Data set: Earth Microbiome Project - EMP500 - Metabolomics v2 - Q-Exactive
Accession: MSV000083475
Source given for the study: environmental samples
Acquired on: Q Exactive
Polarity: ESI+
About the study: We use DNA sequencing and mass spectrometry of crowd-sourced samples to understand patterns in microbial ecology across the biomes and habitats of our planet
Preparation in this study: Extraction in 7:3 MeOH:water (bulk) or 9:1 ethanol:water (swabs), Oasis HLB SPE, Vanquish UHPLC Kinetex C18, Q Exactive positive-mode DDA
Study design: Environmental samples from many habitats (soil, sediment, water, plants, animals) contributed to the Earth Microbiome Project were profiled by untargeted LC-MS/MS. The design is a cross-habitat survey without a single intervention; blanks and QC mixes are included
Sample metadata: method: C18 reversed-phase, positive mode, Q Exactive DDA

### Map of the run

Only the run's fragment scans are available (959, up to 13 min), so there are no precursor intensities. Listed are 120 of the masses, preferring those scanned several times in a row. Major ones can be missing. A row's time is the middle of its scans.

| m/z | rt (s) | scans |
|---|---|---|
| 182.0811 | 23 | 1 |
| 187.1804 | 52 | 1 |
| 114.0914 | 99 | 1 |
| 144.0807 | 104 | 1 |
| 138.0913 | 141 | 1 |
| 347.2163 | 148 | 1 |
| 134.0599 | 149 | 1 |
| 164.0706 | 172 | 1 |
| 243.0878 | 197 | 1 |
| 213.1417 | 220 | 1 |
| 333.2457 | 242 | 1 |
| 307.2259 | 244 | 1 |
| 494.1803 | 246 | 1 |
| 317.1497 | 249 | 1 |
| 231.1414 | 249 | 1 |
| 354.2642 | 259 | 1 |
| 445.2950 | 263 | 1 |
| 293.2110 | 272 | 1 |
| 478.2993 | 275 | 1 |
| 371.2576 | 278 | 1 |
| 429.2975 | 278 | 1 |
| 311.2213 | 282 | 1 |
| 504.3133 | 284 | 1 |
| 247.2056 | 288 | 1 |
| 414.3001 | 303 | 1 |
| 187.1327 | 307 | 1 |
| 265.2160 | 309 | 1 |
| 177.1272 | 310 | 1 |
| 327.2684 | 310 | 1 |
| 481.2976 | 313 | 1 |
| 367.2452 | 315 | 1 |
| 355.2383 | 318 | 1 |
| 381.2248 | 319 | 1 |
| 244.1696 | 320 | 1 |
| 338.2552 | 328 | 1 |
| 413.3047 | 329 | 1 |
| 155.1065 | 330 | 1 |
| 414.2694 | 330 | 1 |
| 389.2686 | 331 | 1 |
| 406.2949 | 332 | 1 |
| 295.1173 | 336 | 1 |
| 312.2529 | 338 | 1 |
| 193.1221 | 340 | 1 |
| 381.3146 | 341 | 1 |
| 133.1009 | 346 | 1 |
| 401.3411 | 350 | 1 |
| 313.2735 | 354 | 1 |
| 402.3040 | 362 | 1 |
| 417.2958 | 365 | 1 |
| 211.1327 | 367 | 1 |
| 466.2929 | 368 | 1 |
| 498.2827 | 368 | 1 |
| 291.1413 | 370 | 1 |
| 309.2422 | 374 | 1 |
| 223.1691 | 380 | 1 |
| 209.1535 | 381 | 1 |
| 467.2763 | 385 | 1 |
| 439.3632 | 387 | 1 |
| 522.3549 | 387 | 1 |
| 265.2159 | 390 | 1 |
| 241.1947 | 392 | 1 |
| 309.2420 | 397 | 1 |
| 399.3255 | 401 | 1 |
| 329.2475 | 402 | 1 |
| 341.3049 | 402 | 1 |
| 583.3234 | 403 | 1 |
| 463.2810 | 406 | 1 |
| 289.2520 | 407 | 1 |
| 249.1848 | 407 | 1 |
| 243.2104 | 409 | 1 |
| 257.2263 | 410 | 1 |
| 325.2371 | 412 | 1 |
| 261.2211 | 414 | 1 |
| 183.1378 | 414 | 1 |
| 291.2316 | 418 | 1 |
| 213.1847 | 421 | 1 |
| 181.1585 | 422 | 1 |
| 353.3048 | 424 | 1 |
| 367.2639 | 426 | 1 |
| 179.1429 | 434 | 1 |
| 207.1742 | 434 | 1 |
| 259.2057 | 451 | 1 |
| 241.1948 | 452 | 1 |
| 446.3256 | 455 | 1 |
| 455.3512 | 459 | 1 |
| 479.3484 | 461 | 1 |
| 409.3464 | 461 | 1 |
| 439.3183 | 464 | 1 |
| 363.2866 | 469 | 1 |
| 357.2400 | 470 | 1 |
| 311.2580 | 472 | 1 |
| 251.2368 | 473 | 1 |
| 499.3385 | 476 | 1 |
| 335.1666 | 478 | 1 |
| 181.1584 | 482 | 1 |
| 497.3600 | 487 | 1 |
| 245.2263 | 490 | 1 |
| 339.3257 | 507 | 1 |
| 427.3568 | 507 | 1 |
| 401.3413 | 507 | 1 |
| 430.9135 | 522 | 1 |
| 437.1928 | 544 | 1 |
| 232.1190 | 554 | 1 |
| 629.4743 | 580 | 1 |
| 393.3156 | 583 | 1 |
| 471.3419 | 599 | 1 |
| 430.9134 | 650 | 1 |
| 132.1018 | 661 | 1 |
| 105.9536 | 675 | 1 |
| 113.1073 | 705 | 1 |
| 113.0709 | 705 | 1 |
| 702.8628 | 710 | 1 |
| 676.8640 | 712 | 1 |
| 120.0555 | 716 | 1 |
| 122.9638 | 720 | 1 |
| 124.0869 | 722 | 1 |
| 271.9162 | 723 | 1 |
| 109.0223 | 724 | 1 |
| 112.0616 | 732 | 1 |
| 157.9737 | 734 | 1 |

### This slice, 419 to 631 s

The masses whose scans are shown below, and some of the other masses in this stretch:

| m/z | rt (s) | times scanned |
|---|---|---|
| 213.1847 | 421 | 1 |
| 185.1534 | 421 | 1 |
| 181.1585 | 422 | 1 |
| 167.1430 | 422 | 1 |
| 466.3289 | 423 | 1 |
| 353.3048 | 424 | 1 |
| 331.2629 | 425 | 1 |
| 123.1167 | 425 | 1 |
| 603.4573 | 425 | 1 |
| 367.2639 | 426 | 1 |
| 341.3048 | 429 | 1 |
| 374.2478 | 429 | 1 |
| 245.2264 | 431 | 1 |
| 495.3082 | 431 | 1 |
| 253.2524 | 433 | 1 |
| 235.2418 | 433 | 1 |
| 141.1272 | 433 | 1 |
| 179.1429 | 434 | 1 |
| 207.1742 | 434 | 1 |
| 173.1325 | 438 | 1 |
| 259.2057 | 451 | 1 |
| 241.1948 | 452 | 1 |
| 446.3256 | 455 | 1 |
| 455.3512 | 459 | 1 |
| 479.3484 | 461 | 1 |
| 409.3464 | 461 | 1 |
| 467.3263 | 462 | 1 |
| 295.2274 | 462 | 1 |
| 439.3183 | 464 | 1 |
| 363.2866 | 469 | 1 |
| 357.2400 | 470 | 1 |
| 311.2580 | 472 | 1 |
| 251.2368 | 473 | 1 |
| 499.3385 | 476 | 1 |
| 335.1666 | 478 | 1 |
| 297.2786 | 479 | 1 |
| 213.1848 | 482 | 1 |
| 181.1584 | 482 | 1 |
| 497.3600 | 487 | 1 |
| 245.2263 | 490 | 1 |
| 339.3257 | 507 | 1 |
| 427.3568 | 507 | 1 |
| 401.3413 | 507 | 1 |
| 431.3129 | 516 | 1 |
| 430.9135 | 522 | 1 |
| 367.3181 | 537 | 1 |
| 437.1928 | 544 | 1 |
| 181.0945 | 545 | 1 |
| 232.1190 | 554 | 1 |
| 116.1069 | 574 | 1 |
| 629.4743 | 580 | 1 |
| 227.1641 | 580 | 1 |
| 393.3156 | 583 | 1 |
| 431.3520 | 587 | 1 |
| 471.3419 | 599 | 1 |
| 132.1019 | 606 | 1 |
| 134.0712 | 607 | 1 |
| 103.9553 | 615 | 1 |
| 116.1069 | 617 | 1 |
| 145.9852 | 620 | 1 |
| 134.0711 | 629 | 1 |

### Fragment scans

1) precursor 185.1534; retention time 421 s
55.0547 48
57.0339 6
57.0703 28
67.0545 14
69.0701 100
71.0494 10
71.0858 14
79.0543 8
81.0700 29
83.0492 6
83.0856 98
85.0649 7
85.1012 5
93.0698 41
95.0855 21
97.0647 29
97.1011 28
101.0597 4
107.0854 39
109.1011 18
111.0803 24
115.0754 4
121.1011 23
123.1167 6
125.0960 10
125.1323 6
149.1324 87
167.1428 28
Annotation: Likely delta-Undecalactone, CCCCCCC1CCCC(=O)O1 or a close isomer (C11H20O2, [M+H]+).
Peaks:
  55.0547 C4H7+
  57.0339 C3H5O+
  57.0703 C4H9+
  67.0545 C5H7+
  69.0701 C5H9+
  71.0494 C4H7O+
  71.0858 C5H11+
  79.0543 C6H7+
  81.0700 C6H9+
  83.0492 C5H7O+
  83.0856 C6H11+
  85.0649 C5H9O+
  85.1012 C6H13+
  93.0698 C7H9+
  95.0855 C7H11+ (C4H10O2 lost)
  97.0647 C6H9O+ (C5H12O lost)
  97.1011 C7H13+ (C4H8O2 lost)
  101.0597 C5H9O2+ (C6H12 lost)
  107.0854 C8H11+
  109.1011 C8H13+ (C3H8O2 lost)
  111.0803 C7H11O+ (C4H10O lost)
  115.0754 C6H11O2+ (C5H10 lost)
  123.1167 C9H15+ (C2H6O2 lost)
  125.0960 C8H13O+ (C3H8O lost)
  125.1323 C9H17+ (C2H4O2 lost)
  149.1324 C11H17+ (2 H2O lost)
  167.1428 C11H19O+ (H2O lost)
Candidates, with the chance of each:
  25% delta-Undecalactone, CCCCCCC1CCCC(=O)O1 as [M+H]+
  6% 11-hydroxyundecanoic acid, O=C(O)CCCCCCCCCCO as [M+H-H2O]+
  4% CCCCCCC1(C)CCC(=O)O1 as [M+H]+
  65% something else

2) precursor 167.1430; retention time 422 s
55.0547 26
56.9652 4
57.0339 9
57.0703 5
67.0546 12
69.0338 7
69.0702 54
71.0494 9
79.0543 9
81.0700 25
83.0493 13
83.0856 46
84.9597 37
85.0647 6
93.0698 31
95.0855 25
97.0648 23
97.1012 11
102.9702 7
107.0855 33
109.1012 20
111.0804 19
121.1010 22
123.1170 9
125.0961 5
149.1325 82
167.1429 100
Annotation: Comes out with scan 1, and the two masses fit one molecule, C11H20O2, as [M+H]+ there and [M+H-H2O]+ here. That would make the ion C11H19O+.
Peaks:
  55.0547 C4H7+
  57.0339 C3H5O+
  57.0703 C4H9+
  67.0546 C5H7+
  69.0338 C4H5O+ (C7H14 lost)
  69.0702 C5H9+ (C6H10O lost)
  71.0494 C4H7O+ (C7H12 lost)
  79.0543 C6H7+ (C5H12O lost)
  81.0700 C6H9+ (C5H10O lost)
  83.0493 C5H7O+ (C6H12 lost)
  83.0856 C6H11+ (C5H8O lost)
  85.0647 C5H9O+ (C6H10 lost)
  93.0698 C7H9+ (C4H10O lost)
  95.0855 C7H11+ (C4H8O lost)
  97.0648 C6H9O+ (C5H10 lost)
  97.1012 C7H13+ (C4H6O lost)
  107.0855 C8H11+ (C3H8O lost)
  109.1012 C8H13+ (C3H6O lost)
  111.0804 C7H11O+ (C4H8 lost)
  123.1170 C9H15+ (C2H4O lost)
  125.0961 C8H13O+ (C3H6 lost)
  149.1325 C11H17+ (H2O lost)
  167.1429 C11H19O+ precursor

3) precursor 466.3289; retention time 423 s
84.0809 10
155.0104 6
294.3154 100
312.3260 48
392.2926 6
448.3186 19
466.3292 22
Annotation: Ion C23H49NO6P+, likely [M+H]+ of C23H48NO6P; structure open. Likely class: Glycerophospholipids.
Peaks:
  84.0809 C5H10N+
  155.0104 C3H8O5P+
  294.3154 C20H40N+
  312.3260 C20H42NO+
  392.2926 C20H43NO4P+ (C3H6O2 lost)
  448.3186 C23H47NO5P+ (H2O lost)
  466.3292 C23H49NO6P+ precursor

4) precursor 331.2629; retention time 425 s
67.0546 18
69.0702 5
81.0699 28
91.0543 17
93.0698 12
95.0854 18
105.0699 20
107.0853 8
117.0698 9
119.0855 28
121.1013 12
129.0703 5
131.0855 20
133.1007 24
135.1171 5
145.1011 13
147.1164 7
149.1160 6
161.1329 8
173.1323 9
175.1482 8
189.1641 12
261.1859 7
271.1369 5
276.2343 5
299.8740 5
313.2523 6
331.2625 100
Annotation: Composition C22H35O2+; not identified further.
Peaks:
  67.0546 C5H7+
  69.0702 C5H9+
  81.0699 C6H9+
  91.0543 C7H7+
  93.0698 C7H9+
  95.0854 C7H11+
  105.0699 C8H9+
  107.0853 C8H11+
  117.0698 C9H9+
  119.0855 C9H11+
  129.0703 C10H9+
  131.0855 C10H11+
  133.1007 C10H13+
  135.1171 C10H15+
  145.1011 C11H13+
  147.1164 C11H15+
  161.1329 C12H17+
  173.1323 C13H17+
  175.1482 C13H19+
  189.1641 C14H21+
  313.2523 C22H33O+ (H2O lost)
  331.2625 C22H35O2+ precursor

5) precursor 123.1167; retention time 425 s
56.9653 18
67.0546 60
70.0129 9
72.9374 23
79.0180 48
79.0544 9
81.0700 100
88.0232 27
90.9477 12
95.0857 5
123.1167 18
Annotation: Composition C9H15+; not identified further.
Peaks:
  67.0546 C5H7+ (C4H8 lost)
  79.0544 C6H7+ (C3H8 lost)
  81.0700 C6H9+ (C3H6 lost)
  95.0857 C7H11+ (C2H4 lost)
  123.1167 C9H15+ precursor

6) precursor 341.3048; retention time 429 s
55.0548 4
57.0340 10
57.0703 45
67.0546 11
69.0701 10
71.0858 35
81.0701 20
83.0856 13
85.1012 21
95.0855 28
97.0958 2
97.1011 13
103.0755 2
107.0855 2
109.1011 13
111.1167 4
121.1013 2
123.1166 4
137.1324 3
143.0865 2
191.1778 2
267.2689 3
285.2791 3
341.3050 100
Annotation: Composition C21H41O3+; not identified further. Likely class: Glycerolipids.
Peaks:
  55.0548 C4H7+
  57.0340 C3H5O+
  57.0703 C4H9+
  67.0546 C5H7+
  69.0701 C5H9+
  71.0858 C5H11+
  81.0701 C6H9+
  83.0856 C6H11+
  85.1012 C6H13+
  95.0855 C7H11+
  97.1011 C7H13+
  103.0755 C5H11O2+
  107.0855 C8H11+
  109.1011 C8H13+
  111.1167 C8H15+
  123.1166 C9H15+
  137.1324 C10H17+
  267.2689 C18H35O+ (C3H6O2 lost)
  285.2791 C18H37O2+ (C3H4O lost)
  341.3050 C21H41O3+ precursor

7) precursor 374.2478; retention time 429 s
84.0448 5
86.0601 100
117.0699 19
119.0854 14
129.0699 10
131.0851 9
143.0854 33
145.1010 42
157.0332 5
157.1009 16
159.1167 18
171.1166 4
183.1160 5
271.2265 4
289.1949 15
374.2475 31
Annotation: Composition C26H32NO+; not identified further.
Peaks:
  84.0448 C4H6NO+
  86.0601 C4H8NO+
  117.0699 C9H9+
  119.0854 C9H11+
  129.0699 C10H9+
  131.0851 C10H11+
  143.0854 C11H11+
  145.1010 C11H13+
  157.1009 C12H13+
  159.1167 C12H15+
  171.1166 C13H15+
  183.1160 C14H15+
  289.1949 C22H25+ (C4H7NO lost)
  374.2475 C26H32NO+ precursor

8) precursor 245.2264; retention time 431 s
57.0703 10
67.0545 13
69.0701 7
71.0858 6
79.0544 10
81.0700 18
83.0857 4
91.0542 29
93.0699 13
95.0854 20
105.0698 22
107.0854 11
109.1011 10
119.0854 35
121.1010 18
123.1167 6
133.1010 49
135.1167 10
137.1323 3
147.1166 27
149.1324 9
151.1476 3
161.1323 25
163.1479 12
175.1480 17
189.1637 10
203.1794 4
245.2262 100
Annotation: Composition C18H29+; not identified further.
Peaks:
  57.0703 C4H9+
  67.0545 C5H7+
  69.0701 C5H9+
  71.0858 C5H11+
  79.0544 C6H7+
  81.0700 C6H9+
  83.0857 C6H11+
  91.0542 C7H7+
  93.0699 C7H9+
  95.0854 C7H11+
  105.0698 C8H9+
  107.0854 C8H11+
  109.1011 C8H13+
  119.0854 C9H11+
  123.1167 C9H15+
  133.1010 C10H13+
  135.1167 C10H15+
  137.1323 C10H17+
  147.1166 C11H15+ (C7H14 lost)
  149.1324 C11H17+ (C7H12 lost)
  151.1476 C11H19+ (C7H10 lost)
  161.1323 C12H17+ (C6H12 lost)
  163.1479 C12H19+ (C6H10 lost)
  175.1480 C13H19+ (C5H10 lost)
  189.1637 C14H21+ (C4H8 lost)
  203.1794 C15H23+ (C3H6 lost)
  245.2262 C18H29+ precursor

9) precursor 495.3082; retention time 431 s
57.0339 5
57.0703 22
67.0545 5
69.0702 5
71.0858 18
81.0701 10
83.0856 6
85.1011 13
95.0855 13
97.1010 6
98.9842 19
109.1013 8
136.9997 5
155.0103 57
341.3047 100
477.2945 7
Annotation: Composition C24H48O8P+; not identified further. Likely class: Glycerophospholipids.
Peaks:
  57.0339 C3H5O+
  57.0703 C4H9+
  67.0545 C5H7+
  69.0702 C5H9+
  71.0858 C5H11+
  81.0701 C6H9+
  83.0856 C6H11+
  85.1011 C6H13+
  95.0855 C7H11+
  97.1010 C7H13+
  98.9842 H4O4P+
  109.1013 C8H13+
  136.9997 C3H6O4P+
  155.0103 C3H8O5P+
  341.3047 C21H41O3+

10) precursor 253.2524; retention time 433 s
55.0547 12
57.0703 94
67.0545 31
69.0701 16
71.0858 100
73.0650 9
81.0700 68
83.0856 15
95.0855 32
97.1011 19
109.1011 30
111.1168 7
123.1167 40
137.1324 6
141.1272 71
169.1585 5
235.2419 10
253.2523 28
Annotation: Composition C17H33O+; not identified further. Likely class: Fatty Acyls.
Peaks:
  55.0547 C4H7+
  57.0703 C4H9+
  67.0545 C5H7+
  69.0701 C5H9+
  71.0858 C5H11+
  73.0650 C4H9O+
  81.0700 C6H9+
  83.0856 C6H11+
  95.0855 C7H11+
  97.1011 C7H13+
  109.1011 C8H13+
  111.1168 C8H15+
  123.1167 C9H15+
  137.1324 C10H17+
  141.1272 C9H17O+
  169.1585 C11H21O+ (C6H12 lost)
  235.2419 C17H31+ (H2O lost)
  253.2523 C17H33O+ precursor

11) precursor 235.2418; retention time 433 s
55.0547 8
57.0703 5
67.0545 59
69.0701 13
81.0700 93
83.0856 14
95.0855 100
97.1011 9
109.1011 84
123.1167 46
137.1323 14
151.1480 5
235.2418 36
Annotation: Composition C17H31+; not identified further.
Peaks:
  55.0547 C4H7+
  57.0703 C4H9+
  67.0545 C5H7+
  69.0701 C5H9+
  81.0700 C6H9+
  83.0856 C6H11+
  95.0855 C7H11+
  97.1011 C7H13+
  109.1011 C8H13+
  123.1167 C9H15+
  137.1323 C10H17+ (C7H14 lost)
  151.1480 C11H19+ (C6H12 lost)
  235.2418 C17H31+ precursor
Candidates, with the chance of each:
  10% heptadeca-8,10-dien-7-ol, CCCCCCC=CC=CC(O)CCCCCC as [M+H-H2O]+
  10% heptadeca-9,11-dien-8-ol, CCCCCC=CC=CC(O)CCCCCCC as [M+H-H2O]+
  10% heptadeca-7,9-dien-6-ol, CCCCCCCC=CC=CC(O)CCCCC as [M+H-H2O]+
  8% 3Z,6Z,9Z-Heptadecatriene, CCC=CCC=CCC=CCCCCCCC as [M+H]+
  62% something else

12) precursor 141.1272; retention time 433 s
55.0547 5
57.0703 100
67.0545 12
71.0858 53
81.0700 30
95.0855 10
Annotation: Composition C9H17O+; not identified further.
Peaks:
  55.0547 C4H7+ (C5H10O lost)
  57.0703 C4H9+ (C5H8O lost)
  67.0545 C5H7+ (C4H10O lost)
  71.0858 C5H11+ (C4H6O lost)
  81.0700 C6H9+ (C3H8O lost)
  95.0855 C7H11+ (C2H6O lost)

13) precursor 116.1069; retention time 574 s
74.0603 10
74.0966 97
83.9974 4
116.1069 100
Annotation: Composition C6H14NO+; not identified further. Likely class: Carboxylic acids and derivatives.
Peaks:
  74.0603 C3H8NO+ (C3H6 lost)
  74.0966 C4H12N+ (C2H2O lost)
  116.1069 C6H14NO+ precursor

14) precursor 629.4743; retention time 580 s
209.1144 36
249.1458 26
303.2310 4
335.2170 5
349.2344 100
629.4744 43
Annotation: Ranked ion formulas (unconfirmed): C37H66NaO6+ 0.16.

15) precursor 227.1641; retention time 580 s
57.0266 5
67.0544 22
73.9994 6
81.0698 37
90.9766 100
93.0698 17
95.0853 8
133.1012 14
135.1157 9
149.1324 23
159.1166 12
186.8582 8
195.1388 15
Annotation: Composition C13H23O3+; not identified further. Likely class: Fatty Acyls.
Peaks:
  67.0544 C5H7+
  81.0698 C6H9+
  93.0698 C7H9+
  95.0853 C7H11+
  133.1012 C10H13+
  149.1324 C11H17+ (C2H6O3 lost)
  159.1166 C12H15+
  195.1388 C12H19O2+ (CH4O lost)

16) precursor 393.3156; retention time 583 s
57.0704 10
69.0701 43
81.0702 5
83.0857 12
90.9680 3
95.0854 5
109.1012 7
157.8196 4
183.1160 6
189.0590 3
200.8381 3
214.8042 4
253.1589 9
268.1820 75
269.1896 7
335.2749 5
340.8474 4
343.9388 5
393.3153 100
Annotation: Composition C28H41O+; not identified further. Likely class: Steroids and steroid derivatives.
Peaks:
  57.0704 C4H9+
  69.0701 C5H9+
  81.0702 C6H9+
  83.0857 C6H11+
  95.0854 C7H11+
  109.1012 C8H13+
  183.1160 C14H15+
  253.1589 C18H21O+
  268.1820 C19H24O+•
  269.1896 C19H25O+
  393.3153 C28H41O+ precursor
Candidates for C28H40O [M+H]+, with the chance of each:
  10% CC(C)C(C)C=CC(C)C1CC=C2C3=C(CCC21C)C1(C)CCC(=O)C=C1CC3 (in silico)
  90% something else

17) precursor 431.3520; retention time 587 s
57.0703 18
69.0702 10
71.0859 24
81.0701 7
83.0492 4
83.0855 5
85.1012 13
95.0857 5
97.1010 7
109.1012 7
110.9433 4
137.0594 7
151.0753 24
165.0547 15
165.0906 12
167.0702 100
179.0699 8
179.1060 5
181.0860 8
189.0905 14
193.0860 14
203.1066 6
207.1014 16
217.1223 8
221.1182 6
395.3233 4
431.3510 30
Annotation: Composition C28H47O3+; not identified further. Likely class: Prenol lipids.
Peaks:
  57.0703 C4H9+
  69.0702 C5H9+
  71.0859 C5H11+
  81.0701 C6H9+
  83.0492 C5H7O+
  83.0855 C6H11+
  85.1012 C6H13+
  95.0857 C7H11+
  97.1010 C7H13+
  109.1012 C8H13+
  137.0594 C8H9O2+
  151.0753 C9H11O2+
  165.0547 C9H9O3+
  165.0906 C10H13O2+
  167.0702 C9H11O3+
  179.0699 C10H11O3+
  179.1060 C11H15O2+
  181.0860 C10H13O3+
  189.0905 C12H13O2+
  193.0860 C11H13O3+
  203.1066 C13H15O2+
  207.1014 C12H15O3+
  217.1223 C14H17O2+
  431.3510 C28H47O3+ precursor

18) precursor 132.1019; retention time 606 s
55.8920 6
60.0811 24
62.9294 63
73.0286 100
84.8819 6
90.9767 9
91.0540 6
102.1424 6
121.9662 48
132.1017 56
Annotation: Ion C6H14NO2+, likely [M]+ of C6H14NO2; structure open. Likely class: Organonitrogen compounds.
Peaks:
  60.0811 C3H10N+ (C3H4O2 lost)
  73.0286 C3H5O2+ (C3H9N lost)
  132.1017 C6H14NO2+ precursor
Candidates, with the chance of each:
  26% 2-formyloxyethyl(trimethyl)azanium, C[N+](C)(C)CCOC=O as [M]+
  11% Beta-alanine betaine, C[N+](C)(C)CCC(=O)[O-] as [M+H]+
  63% something else

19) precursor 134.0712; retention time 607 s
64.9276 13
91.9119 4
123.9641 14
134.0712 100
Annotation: Tentative composition C7H8N3+.

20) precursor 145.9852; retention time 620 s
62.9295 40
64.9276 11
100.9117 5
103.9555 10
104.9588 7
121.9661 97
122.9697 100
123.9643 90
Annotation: Reads as inorganic or metal-containing ion.

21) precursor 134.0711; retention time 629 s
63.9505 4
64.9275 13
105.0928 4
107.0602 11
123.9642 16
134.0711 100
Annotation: Composition C7H8N3+; not identified further. A better scan would help confirm this.

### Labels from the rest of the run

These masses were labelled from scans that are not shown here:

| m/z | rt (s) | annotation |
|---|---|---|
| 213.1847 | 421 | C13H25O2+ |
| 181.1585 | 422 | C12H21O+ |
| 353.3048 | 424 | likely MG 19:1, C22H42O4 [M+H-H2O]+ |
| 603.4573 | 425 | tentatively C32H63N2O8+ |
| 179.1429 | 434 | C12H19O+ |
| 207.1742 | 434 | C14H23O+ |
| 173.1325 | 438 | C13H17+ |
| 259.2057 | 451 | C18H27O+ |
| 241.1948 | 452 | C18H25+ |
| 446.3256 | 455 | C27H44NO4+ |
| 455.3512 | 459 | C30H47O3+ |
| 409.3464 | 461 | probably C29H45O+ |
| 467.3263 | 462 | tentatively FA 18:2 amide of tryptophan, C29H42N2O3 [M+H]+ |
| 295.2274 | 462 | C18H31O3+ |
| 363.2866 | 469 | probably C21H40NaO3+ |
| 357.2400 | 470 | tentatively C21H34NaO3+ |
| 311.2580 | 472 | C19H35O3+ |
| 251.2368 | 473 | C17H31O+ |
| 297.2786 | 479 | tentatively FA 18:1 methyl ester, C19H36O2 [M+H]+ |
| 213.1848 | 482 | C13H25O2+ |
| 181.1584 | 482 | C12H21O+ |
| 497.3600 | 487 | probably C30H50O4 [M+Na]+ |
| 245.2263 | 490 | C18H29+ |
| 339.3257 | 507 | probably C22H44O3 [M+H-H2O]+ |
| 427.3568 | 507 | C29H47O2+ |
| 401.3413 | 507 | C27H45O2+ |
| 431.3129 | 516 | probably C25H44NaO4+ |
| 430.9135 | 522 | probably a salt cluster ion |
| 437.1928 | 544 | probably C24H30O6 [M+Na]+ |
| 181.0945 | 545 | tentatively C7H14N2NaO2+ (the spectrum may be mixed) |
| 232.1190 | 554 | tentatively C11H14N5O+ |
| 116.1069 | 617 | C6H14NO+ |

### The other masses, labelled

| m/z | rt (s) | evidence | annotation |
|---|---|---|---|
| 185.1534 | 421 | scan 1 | likely delta-Undecalactone or an isomer, C11H20O2 [M+H]+ |
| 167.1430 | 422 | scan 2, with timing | probably [M+H-H2O]+ of the molecule that gives 185.1534 (likely delta-Undecalactone or an isomer) |
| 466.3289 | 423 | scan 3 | probably C23H48NO6P [M+H]+ |
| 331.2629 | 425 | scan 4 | C22H35O2+ |
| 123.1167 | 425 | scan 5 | C9H15+ |
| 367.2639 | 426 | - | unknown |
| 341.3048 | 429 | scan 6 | C21H41O3+ |
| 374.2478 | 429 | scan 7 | C26H32NO+ |
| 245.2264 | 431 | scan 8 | C18H29+ |
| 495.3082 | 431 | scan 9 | C24H48O8P+ |
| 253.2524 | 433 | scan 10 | C17H33O+ |
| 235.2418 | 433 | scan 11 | C17H31+ |
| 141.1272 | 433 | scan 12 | C9H17O+ |
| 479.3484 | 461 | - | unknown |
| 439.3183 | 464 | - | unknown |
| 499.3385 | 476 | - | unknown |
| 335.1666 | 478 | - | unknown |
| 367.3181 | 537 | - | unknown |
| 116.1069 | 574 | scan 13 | C6H14NO+ |
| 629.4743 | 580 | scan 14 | unknown |
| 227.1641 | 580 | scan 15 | C13H23O3+ |
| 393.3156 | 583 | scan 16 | C28H41O+ |
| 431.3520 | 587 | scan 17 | C28H47O3+ |
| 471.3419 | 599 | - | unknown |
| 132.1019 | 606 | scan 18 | probably C6H14NO2 [M]+ |
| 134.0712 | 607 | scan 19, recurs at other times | tentatively C7H8N3+ (perhaps background, or a peak's tail) |
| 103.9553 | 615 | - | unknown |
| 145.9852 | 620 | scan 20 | probably an inorganic or metal-containing ion |
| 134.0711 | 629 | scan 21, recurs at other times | probably C7H8N3+ (perhaps background, or a peak's tail) |

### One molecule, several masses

- At 421 s, 2 masses probably come from one molecule, likely delta-Undecalactone or an isomer (C11H20O2): 185.1534 [M+H]+ and 167.1430 [M+H-H2O]+.